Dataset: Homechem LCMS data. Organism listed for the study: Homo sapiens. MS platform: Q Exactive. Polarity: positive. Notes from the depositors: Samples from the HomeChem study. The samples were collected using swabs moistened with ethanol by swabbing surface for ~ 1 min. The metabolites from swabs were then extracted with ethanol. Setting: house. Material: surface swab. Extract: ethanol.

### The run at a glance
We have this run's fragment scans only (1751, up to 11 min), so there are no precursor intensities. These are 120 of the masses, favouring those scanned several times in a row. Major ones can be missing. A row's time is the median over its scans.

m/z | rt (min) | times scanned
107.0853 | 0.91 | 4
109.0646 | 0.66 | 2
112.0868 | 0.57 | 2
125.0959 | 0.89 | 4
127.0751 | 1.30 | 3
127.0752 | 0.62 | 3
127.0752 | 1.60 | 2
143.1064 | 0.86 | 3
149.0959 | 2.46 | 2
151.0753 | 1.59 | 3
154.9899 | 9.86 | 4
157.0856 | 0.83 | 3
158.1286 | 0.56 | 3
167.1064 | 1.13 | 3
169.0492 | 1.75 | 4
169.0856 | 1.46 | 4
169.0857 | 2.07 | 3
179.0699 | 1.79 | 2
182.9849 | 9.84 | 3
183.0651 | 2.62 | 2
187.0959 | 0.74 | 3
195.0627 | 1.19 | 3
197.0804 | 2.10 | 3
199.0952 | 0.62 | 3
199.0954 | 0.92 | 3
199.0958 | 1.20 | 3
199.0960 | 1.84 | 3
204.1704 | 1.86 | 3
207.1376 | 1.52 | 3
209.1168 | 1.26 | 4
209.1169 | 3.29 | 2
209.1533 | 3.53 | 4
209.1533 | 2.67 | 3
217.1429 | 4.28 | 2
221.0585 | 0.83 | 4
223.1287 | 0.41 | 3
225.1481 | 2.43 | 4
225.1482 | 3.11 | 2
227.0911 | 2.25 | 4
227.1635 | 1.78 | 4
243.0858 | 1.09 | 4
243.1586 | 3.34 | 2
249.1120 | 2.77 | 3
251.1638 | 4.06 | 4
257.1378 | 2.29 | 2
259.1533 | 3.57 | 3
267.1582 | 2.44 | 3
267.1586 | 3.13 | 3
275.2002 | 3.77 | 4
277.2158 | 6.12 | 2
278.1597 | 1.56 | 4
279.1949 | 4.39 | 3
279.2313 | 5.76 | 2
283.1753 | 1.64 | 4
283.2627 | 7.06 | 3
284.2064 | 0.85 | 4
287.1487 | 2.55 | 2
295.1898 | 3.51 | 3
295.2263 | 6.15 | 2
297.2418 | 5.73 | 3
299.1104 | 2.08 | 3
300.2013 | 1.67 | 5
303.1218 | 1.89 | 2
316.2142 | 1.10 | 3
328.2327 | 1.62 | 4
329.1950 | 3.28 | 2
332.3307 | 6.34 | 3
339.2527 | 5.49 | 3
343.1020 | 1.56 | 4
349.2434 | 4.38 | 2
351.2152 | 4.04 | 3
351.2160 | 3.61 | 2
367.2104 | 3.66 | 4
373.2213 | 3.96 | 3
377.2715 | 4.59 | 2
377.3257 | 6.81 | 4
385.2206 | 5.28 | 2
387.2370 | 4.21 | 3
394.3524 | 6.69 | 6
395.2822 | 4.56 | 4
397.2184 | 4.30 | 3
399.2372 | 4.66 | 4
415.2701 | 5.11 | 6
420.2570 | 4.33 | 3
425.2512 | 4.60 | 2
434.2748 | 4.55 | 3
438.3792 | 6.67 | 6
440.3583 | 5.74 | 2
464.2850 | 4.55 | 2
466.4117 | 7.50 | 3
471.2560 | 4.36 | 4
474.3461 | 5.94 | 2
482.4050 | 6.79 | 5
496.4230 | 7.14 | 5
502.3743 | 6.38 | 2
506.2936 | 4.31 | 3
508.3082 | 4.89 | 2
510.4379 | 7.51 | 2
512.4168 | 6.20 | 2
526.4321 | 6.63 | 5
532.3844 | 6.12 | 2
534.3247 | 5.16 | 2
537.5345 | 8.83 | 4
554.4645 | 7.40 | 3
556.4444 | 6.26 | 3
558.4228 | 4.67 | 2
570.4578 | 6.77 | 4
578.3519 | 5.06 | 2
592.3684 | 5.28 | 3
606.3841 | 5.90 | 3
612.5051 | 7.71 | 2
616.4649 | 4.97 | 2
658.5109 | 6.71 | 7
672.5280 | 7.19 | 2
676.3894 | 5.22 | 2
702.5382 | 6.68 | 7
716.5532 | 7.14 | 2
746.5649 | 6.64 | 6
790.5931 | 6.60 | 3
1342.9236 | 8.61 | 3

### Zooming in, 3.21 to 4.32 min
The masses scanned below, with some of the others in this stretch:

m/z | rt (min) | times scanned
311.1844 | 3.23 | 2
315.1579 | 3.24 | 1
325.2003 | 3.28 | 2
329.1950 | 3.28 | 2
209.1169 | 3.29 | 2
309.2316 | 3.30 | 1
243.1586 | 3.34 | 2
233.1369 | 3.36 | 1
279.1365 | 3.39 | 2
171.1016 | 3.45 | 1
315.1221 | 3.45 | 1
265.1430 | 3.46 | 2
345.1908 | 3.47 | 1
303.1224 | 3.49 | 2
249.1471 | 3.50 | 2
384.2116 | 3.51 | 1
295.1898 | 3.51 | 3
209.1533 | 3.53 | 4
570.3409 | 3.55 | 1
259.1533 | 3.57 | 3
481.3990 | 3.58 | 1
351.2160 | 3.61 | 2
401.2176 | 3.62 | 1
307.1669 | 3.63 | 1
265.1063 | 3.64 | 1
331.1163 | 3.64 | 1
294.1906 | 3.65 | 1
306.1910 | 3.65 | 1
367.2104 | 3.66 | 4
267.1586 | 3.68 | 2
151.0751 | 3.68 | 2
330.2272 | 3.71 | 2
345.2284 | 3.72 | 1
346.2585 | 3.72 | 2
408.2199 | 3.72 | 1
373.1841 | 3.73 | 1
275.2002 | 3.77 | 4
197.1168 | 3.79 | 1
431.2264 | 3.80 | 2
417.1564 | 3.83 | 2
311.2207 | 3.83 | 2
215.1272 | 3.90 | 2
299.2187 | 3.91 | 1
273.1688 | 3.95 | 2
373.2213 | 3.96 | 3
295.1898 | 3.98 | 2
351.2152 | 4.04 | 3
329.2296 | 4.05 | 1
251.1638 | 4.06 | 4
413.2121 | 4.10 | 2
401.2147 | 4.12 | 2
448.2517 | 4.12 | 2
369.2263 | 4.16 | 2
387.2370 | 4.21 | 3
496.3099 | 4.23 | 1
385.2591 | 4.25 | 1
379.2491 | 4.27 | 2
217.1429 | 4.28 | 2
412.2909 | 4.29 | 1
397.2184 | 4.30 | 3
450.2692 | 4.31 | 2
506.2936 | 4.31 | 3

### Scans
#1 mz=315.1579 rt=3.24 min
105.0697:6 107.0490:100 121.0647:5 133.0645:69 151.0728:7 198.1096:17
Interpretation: Tentative: Platyphyllonol (C19H22O4, [M+H]+), O=C(CCc1ccc(O)cc1)CC(O)CCc1ccc(O)cc1, or a close isomer.
Peaks: 105.0697 C8H9+; 107.0490 C7H7O+; 121.0647 C8H9O+; 133.0645 C9H9O+

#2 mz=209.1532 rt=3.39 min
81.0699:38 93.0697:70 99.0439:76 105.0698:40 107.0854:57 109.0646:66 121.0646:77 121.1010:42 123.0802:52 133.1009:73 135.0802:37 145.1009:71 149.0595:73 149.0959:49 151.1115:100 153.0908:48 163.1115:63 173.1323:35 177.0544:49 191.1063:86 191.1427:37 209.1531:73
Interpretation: C13H21O2+; most likely C13H20O2 as [M+H]+. No structure assigned.
Peaks: 81.0699 C6H9+; 93.0697 C7H9+; 99.0439 C5H7O2+; 105.0698 C8H9+; 107.0854 C8H11+; 109.0646 C7H9O+; 121.0646 C8H9O+; 121.1010 C9H13+; 123.0802 C8H11O+; 133.1009 C10H13+; 145.1009 C11H13+; 149.0959 C10H13O+; 151.1115 C10H15O+; 153.0908 C9H13O2+; 163.1115 C11H15O+; 173.1323 C13H17+; 191.1427 C13H19O+; 209.1531 C13H21O2+ precursor

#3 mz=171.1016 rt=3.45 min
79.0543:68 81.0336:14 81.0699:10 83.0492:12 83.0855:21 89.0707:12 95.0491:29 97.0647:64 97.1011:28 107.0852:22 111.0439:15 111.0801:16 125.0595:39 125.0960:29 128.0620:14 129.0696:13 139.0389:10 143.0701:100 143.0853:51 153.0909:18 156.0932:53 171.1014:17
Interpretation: C9H15O3+; most likely C9H14O3 as [M+H]+. No structure assigned.
Peaks: 79.0543 C6H7+; 81.0336 C5H5O+; 81.0699 C6H9+; 83.0492 C5H7O+; 83.0855 C6H11+; 95.0491 C6H7O+; 97.0647 C6H9O+; 97.1011 C7H13+; 107.0852 C8H11+; 111.0439 C6H7O2+; 111.0801 C7H11O+; 125.0595 C7H9O2+; 143.0701 C7H11O3+; 153.0909 C9H13O2+; 171.1014 C9H15O3+ precursor

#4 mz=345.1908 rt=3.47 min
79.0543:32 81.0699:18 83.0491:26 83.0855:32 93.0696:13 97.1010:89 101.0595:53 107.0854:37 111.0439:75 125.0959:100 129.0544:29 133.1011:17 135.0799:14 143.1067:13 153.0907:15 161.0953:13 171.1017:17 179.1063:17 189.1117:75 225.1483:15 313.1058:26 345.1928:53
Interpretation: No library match. Ranked ion formulas (unconfirmed): C17H29O7+, score 0.79. Under C17H29O7+: peaks explained: 225.1483 C13H21O3+, 189.1117 C9H17O4+, 179.1063 C11H15O2+, 171.1017 C9H15O3+, 161.0953 C11H13O+, 153.0907 C9H13O2+, 143.1067 C8H15O2+, 133.1011 C10H13+, 129.0544 C6H9O3+, 111.0439 C6H7O2+, 107.0854 C8H11+, 101.0595 C5H9O2+, 97.1010 C7H13+, 93.0696 C7H9+, 83.0855 C6H11+, 83.0491 C5H7O+, 81.0699 C6H9+, 79.0543 C6H7+.

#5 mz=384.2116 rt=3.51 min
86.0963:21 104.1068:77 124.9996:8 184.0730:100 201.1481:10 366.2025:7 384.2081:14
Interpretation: Tentatively the lipid LPC 8:0 (C16H34NO7P, [M+H]+).
Peaks: 86.0963 C5H12N+; 104.1068 C5H14NO+; 124.9996 C2H6O4P+; 184.0730 C5H15NO4P+; 201.1481 C11H21O3+; 366.2025 C16H33NO6P+

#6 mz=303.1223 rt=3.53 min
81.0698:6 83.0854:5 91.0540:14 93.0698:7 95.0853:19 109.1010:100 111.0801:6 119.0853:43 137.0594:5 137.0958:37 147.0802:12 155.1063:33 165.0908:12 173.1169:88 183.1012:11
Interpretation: Ion formula C17H19O5+; adduct and structure open. This scan alone may not settle the call.
Peaks: 81.0698 C6H9+; 83.0854 C6H11+; 91.0540 C7H7+; 93.0698 C7H9+; 95.0853 C7H11+; 109.1010 C8H13+; 111.0801 C7H11O+; 119.0853 C9H11+; 137.0594 C8H9O2+; 137.0958 C9H13O+; 147.0802 C10H11O+; 155.1063 C9H15O2+; 165.0908 C10H13O2+; 183.1012 C10H15O3+

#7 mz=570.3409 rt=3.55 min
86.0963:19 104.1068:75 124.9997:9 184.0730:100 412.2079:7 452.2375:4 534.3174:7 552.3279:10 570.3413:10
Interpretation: Tentatively the lipid LPC 18:1;O3 (C26H52NO10P, [M+H]+).
Peaks: 86.0963 C5H12N+; 104.1068 C5H14NO+; 124.9997 C2H6O4P+; 184.0730 C5H15NO4P+; 412.2079 C17H35NO8P+; 534.3174 C26H49NO8P+; 552.3279 C26H51NO9P+; 570.3413 C26H53NO10P+ precursor

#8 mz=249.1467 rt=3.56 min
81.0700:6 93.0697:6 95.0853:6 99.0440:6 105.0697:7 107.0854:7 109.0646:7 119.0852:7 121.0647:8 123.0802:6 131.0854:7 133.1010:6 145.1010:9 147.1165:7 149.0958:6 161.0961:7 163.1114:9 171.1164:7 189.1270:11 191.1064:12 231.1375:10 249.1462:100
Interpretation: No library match. Formula: undetermined. Low-mass fragments fit 171.1164 C13H15+, 163.1114 C11H15O+, 149.0958 C10H13O+, 147.1165 C11H15+, 145.1010 C11H13+, 133.1010 C10H13+, 131.0854 C10H11+, 123.0802 C8H11O+, 121.0647 C8H9O+, 119.0852 C9H11+, 109.0646 C7H9O+, 107.0854 C8H11+, 105.0697 C8H9+, 99.0440 C5H7O2+, 95.0853 C7H11+, 93.0697 C7H9+, 81.0700 C6H9+.

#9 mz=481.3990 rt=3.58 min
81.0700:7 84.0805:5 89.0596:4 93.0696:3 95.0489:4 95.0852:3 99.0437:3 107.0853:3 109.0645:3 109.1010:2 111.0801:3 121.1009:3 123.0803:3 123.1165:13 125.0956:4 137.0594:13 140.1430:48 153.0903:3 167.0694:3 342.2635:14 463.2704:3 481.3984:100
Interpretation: C28H53N2O4+; most likely C28H52N2O4 as [M+H]+. No structure assigned.
Peaks: 81.0700 C6H9+; 84.0805 C5H10N+; 93.0696 C7H9+; 95.0489 C6H7O+; 95.0852 C7H11+; 99.0437 C5H7O2+; 107.0853 C8H11+; 109.0645 C7H9O+; 109.1010 C8H13+; 111.0801 C7H11O+; 121.1009 C9H13+; 123.0803 C8H11O+; 123.1165 C9H15+; 137.0594 C8H9O2+; 140.1430 C9H18N+; 153.0903 C9H13O2+; 167.0694 C9H11O3+; 342.2635 C19H36NO4+; 481.3984 C28H53N2O4+ precursor
Possible structures for C28H52N2O4 [M+H]+ (probability): Bis(2,2,6,6-tetramethyl-4-piperidyl)sebacate, CC1(C)CC(OC(=O)CCCCCCCCC(=O)OC2CC(C)(C)NC(C)(C)C2)CC(C)(C)N1, p=16%; CC1(C)CC(OC(=O)C(CCCCCCCC(=O)O)C2CC(C)(C)NC(C)(C)C2)CC(C)(C)N1, p=4%; bis(2,2,4,6-tetramethylpiperidin-4-yl) decanedioate, CC1CC(C)(OC(=O)CCCCCCCCC(=O)OC2(C)CC(C)NC(C)(C)C2)CC(C)(C)N1, p=3%; bis(2,2,6,6-tetramethylpiperidin-3-yl) decanedioate, CC1(C)CCC(OC(=O)CCCCCCCCC(=O)OC2CCC(C)(C)NC2(C)C)C(C)(C)N1, p=3%; something else, p=74%

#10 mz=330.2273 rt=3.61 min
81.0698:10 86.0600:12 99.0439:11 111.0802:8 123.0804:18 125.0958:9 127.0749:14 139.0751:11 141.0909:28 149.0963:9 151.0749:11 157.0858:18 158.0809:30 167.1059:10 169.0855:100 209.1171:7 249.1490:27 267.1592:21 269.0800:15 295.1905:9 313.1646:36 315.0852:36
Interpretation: Tentative composition C17H32NO5+.
Peaks: 81.0698 C6H9+; 99.0439 C5H7O2+; 111.0802 C7H11O+; 123.0804 C8H11O+; 127.0749 C7H11O2+; 139.0751 C8H11O2+; 141.0909 C8H13O2+; 149.0963 C10H13O+; 151.0749 C9H11O2+; 157.0858 C8H13O3+; 158.0809 C7H12NO3+; 167.1059 C10H15O2+; 169.0855 C9H13O3+; 249.1490 C15H21O3+; 267.1592 C15H23O4+; 295.1905 C17H27O4+

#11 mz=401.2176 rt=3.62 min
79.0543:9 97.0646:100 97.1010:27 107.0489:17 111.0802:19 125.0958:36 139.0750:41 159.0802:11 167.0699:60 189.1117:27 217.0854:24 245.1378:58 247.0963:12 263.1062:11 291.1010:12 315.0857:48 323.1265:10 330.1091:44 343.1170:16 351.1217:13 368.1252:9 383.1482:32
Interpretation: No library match. Formula: undetermined. Low-mass fragments fit 111.0802 C7H11O+, 107.0489 C7H7O+, 97.1010 C7H13+, 97.0646 C6H9O+, 79.0543 C6H7+.

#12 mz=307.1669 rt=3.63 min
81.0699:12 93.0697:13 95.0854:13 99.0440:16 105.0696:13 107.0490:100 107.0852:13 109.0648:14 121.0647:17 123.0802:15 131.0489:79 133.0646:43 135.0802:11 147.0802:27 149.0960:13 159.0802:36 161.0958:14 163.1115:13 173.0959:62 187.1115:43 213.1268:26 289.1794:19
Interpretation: Ion formula C21H23O2+; adduct and structure open.
Peaks: 81.0699 C6H9+; 93.0697 C7H9+; 95.0854 C7H11+; 99.0440 C5H7O2+; 105.0696 C8H9+; 107.0490 C7H7O+; 107.0852 C8H11+; 109.0648 C7H9O+; 121.0647 C8H9O+; 123.0802 C8H11O+; 131.0489 C9H7O+; 133.0646 C9H9O+; 147.0802 C10H11O+; 149.0960 C10H13O+; 159.0802 C11H11O+; 161.0958 C11H13O+; 163.1115 C11H15O+; 173.0959 C12H13O+; 187.1115 C13H15O+; 213.1268 C15H17O+

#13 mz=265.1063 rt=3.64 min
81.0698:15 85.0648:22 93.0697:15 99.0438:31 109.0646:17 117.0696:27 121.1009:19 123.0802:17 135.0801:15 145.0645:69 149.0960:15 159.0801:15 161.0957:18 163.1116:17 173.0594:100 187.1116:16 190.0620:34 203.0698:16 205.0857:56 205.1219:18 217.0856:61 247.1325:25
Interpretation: Tentative composition C14H17O5+.
Peaks: 81.0698 C6H9+; 85.0648 C5H9O+; 93.0697 C7H9+; 99.0438 C5H7O2+; 109.0646 C7H9O+; 117.0696 C9H9+; 121.1009 C9H13+; 123.0802 C8H11O+; 145.0645 C10H9O+; 149.0960 C10H13O+; 159.0801 C11H11O+; 161.0957 C11H13O+; 163.1116 C11H15O+; 173.0594 C11H9O2+; 187.1116 C13H15O+; 190.0620 C11H10O3+•; 203.0698 C12H11O3+; 205.0857 C12H13O3+; 217.0856 C13H13O3+

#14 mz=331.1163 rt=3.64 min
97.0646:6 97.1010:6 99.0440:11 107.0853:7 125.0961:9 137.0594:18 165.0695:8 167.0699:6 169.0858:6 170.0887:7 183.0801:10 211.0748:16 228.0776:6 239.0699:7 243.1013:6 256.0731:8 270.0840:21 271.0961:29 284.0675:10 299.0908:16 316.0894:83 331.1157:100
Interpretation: C18H19O6+; most likely C18H18O6 as [M+H]+. No structure assigned.
Peaks: 97.0646 C6H9O+; 97.1010 C7H13+; 99.0440 C5H7O2+; 107.0853 C8H11+; 137.0594 C8H9O2+; 165.0695 C13H9+; 167.0699 C9H11O3+; 169.0858 C9H13O3+; 183.0801 C13H11O+; 211.0748 C14H11O2+; 239.0699 C15H11O3+; 243.1013 C15H15O3+; 271.0961 C16H15O4+; 284.0675 C16H12O5+•; 299.0908 C17H15O5+; 331.1157 C18H19O6+ precursor

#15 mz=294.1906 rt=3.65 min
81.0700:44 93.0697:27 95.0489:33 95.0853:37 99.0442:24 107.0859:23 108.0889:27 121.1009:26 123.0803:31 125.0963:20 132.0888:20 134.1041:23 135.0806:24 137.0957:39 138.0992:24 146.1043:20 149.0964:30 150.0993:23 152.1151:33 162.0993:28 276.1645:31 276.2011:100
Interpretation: Tentative composition C13H28NO6+. This scan alone may not settle the call.

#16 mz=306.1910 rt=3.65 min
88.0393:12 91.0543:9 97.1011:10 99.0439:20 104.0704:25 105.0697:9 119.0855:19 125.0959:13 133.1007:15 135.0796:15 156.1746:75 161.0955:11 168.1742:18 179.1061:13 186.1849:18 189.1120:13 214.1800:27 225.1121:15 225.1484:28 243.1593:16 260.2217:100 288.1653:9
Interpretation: Tentative composition C14H28NO6+. Another ion of the same compound would help confirm this.
Peaks: 88.0393 C3H6NO2+; 91.0543 C7H7+; 97.1011 C7H13+; 99.0439 C5H7O2+; 104.0704 C4H10NO2+; 105.0697 C8H9+; 119.0855 C9H11+; 133.1007 C10H13+; 156.1746 C10H22N+; 161.0955 C11H13O+; 168.1742 C11H22N+; 179.1061 C11H15O2+; 186.1849 C11H24NO+; 189.1120 C9H17O4+; 214.1800 C12H24NO2+; 225.1121 C12H17O4+; 225.1484 C13H21O3+; 243.1593 C13H23O4+

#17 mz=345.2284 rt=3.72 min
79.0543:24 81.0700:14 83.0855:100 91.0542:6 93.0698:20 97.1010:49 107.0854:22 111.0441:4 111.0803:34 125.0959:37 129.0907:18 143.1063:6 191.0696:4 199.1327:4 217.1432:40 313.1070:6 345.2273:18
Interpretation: Tentative composition C18H33O6+.
Peaks: 79.0543 C6H7+; 81.0700 C6H9+; 83.0855 C6H11+; 91.0542 C7H7+; 93.0698 C7H9+; 97.1010 C7H13+; 107.0854 C8H11+; 111.0441 C6H7O2+; 111.0803 C7H11O+; 129.0907 C7H13O2+; 143.1063 C8H15O2+; 199.1327 C11H19O3+; 217.1432 C11H21O4+; 345.2273 C18H33O6+ precursor

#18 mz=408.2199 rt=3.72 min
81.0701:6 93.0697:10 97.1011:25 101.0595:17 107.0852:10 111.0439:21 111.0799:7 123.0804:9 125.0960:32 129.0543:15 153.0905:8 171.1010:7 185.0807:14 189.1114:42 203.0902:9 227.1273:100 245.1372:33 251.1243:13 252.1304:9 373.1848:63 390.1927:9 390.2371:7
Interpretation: Tentative composition C18H34NO9+.
Peaks: 81.0701 C6H9+; 93.0697 C7H9+; 97.1011 C7H13+; 101.0595 C5H9O2+; 107.0852 C8H11+; 111.0439 C6H7O2+; 111.0799 C7H11O+; 123.0804 C8H11O+; 129.0543 C6H9O3+; 153.0905 C9H13O2+; 171.1010 C9H15O3+; 185.0807 C9H13O4+; 189.1114 C9H17O4+; 203.0902 C9H15O5+; 227.1273 C12H19O4+; 245.1372 C12H21O5+; 373.1848 C18H29O8+

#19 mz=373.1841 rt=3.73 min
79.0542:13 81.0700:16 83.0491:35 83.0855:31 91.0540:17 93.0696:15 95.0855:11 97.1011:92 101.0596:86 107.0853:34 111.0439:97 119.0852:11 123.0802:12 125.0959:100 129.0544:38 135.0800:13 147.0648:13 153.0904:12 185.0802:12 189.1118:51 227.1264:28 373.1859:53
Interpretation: Tentative composition C18H29O8+. Another ion of the same compound would help confirm this.
Peaks: 79.0542 C6H7+; 81.0700 C6H9+; 83.0491 C5H7O+; 83.0855 C6H11+; 91.0540 C7H7+; 93.0696 C7H9+; 95.0855 C7H11+; 97.1011 C7H13+; 101.0596 C5H9O2+; 107.0853 C8H11+; 111.0439 C6H7O2+; 119.0852 C9H11+; 123.0802 C8H11O+; 129.0544 C6H9O3+; 147.0648 C6H11O4+; 153.0904 C9H13O2+; 185.0802 C9H13O4+; 189.1118 C9H17O4+; 373.1859 C18H29O8+ precursor

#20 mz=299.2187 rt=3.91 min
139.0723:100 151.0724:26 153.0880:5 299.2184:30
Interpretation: C13H27N6O2+; most likely C13H26N6O2 as [M+H]+. No structure assigned. Class: Triazines.
Possible structures for C13H26N6O2 [M+H]+ (probability): 2-N,4-N-bis(butoxymethyl)-1,3,5-triazine-2,4,6-triamine, CCCCOCNc1nc(N)nc(NCOCCCC)n1, p=42%; 2-N,2-N-bis(butoxymethyl)-1,3,5-triazine-2,4,6-triamine, CCCCOCN(COCCCC)c1nc(N)nc(N)n1, p=22%; something else, p=36%

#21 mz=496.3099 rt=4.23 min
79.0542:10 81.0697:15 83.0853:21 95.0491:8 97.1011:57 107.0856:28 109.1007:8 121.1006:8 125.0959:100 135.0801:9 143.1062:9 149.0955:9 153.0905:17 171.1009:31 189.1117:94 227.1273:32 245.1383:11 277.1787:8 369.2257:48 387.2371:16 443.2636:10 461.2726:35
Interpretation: C23H46NO10+; most likely C23H42O10 as [M+NH4]+. No structure assigned.
Peaks: 79.0542 C6H7+; 81.0697 C6H9+; 83.0853 C6H11+; 95.0491 C6H7O+; 97.1011 C7H13+; 107.0856 C8H11+; 109.1007 C8H13+; 121.1006 C9H13+; 143.1062 C8H15O2+; 149.0955 C10H13O+; 153.0905 C9H13O2+; 171.1009 C9H15O3+; 189.1117 C9H17O4+; 227.1273 C12H19O4+; 245.1383 C12H21O5+; 369.2257 C20H33O6+; 387.2371 C20H35O7+; 443.2636 C23H39O8+; 461.2726 C23H41O9+

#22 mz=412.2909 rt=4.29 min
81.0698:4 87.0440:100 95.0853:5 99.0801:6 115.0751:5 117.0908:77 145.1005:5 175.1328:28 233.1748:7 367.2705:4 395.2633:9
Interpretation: C19H42NO8+; most likely C19H38O8 as [M+NH4]+. No structure assigned.
Peaks: 81.0698 C6H9+; 87.0440 C4H7O2+; 95.0853 C7H11+; 99.0801 C6H11O+; 115.0751 C6H11O2+; 117.0908 C6H13O2+; 145.1005 C11H13+; 175.1328 C9H19O3+; 233.1748 C12H25O4+; 395.2633 C19H39O8+
Possible structures for C19H38O8 [M+NH4]+ (probability): CC(O)COC(C)COC(C)COC(C)COC(C)COC(C)COC=O (in silico), p=14%; CC(COC(C)COC(C)COC(C)COC(C)COC(C)CO)OC=O (in silico), p=6%; something else, p=80%

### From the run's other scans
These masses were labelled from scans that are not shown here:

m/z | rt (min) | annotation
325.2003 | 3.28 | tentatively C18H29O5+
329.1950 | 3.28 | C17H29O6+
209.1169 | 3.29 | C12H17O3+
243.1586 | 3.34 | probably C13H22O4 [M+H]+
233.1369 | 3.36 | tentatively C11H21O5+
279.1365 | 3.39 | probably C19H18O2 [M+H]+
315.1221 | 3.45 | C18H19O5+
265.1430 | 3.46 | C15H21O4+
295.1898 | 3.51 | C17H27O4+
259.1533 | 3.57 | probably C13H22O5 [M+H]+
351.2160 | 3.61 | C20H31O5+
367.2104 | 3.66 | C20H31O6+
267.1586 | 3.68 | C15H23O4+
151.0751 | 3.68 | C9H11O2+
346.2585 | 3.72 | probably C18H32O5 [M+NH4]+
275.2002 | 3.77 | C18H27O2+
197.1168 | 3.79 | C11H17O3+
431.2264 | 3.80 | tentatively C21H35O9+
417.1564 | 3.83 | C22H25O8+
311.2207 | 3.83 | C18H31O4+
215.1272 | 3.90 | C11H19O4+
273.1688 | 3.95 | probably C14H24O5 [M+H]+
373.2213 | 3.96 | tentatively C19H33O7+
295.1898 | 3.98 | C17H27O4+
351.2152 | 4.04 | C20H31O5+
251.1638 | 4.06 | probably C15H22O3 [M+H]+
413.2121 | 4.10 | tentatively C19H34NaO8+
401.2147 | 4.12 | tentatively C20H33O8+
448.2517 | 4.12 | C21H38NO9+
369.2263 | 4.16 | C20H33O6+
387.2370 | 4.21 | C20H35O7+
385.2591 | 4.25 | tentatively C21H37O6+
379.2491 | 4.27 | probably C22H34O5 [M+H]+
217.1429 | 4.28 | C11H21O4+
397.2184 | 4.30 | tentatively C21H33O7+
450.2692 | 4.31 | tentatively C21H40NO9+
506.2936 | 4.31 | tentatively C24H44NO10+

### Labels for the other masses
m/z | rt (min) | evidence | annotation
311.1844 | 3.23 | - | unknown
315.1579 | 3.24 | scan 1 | tentatively Platyphyllonol or an isomer, C19H22O4 [M+H]+
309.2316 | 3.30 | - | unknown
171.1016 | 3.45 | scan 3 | probably C9H14O3 [M+H]+
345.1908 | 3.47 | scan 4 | unknown
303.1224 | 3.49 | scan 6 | probably C17H19O5+
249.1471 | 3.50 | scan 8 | unknown
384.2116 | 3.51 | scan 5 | tentatively LPC 8:0, C16H34NO7P [M+H]+
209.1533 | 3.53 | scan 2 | probably C13H20O2 [M+H]+
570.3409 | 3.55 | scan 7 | tentatively LPC 18:1;O3, C26H52NO10P [M+H]+
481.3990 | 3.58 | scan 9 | probably C28H52N2O4 [M+H]+
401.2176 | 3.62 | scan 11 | unknown
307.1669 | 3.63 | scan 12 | C21H23O2+
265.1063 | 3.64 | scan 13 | tentatively C14H17O5+
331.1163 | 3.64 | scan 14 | probably C18H18O6 [M+H]+
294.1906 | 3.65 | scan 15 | tentatively C13H28NO6+
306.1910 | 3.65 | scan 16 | tentatively C14H28NO6+
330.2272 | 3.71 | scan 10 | tentatively C17H32NO5+
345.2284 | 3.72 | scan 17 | tentatively C18H33O6+
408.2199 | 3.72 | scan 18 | tentatively C18H34NO9+
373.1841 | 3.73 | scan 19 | tentatively C18H29O8+
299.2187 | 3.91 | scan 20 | probably C13H26N6O2 [M+H]+
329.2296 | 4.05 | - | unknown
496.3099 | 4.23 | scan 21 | probably C23H42O10 [M+NH4]+
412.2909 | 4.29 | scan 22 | probably C19H38O8 [M+NH4]+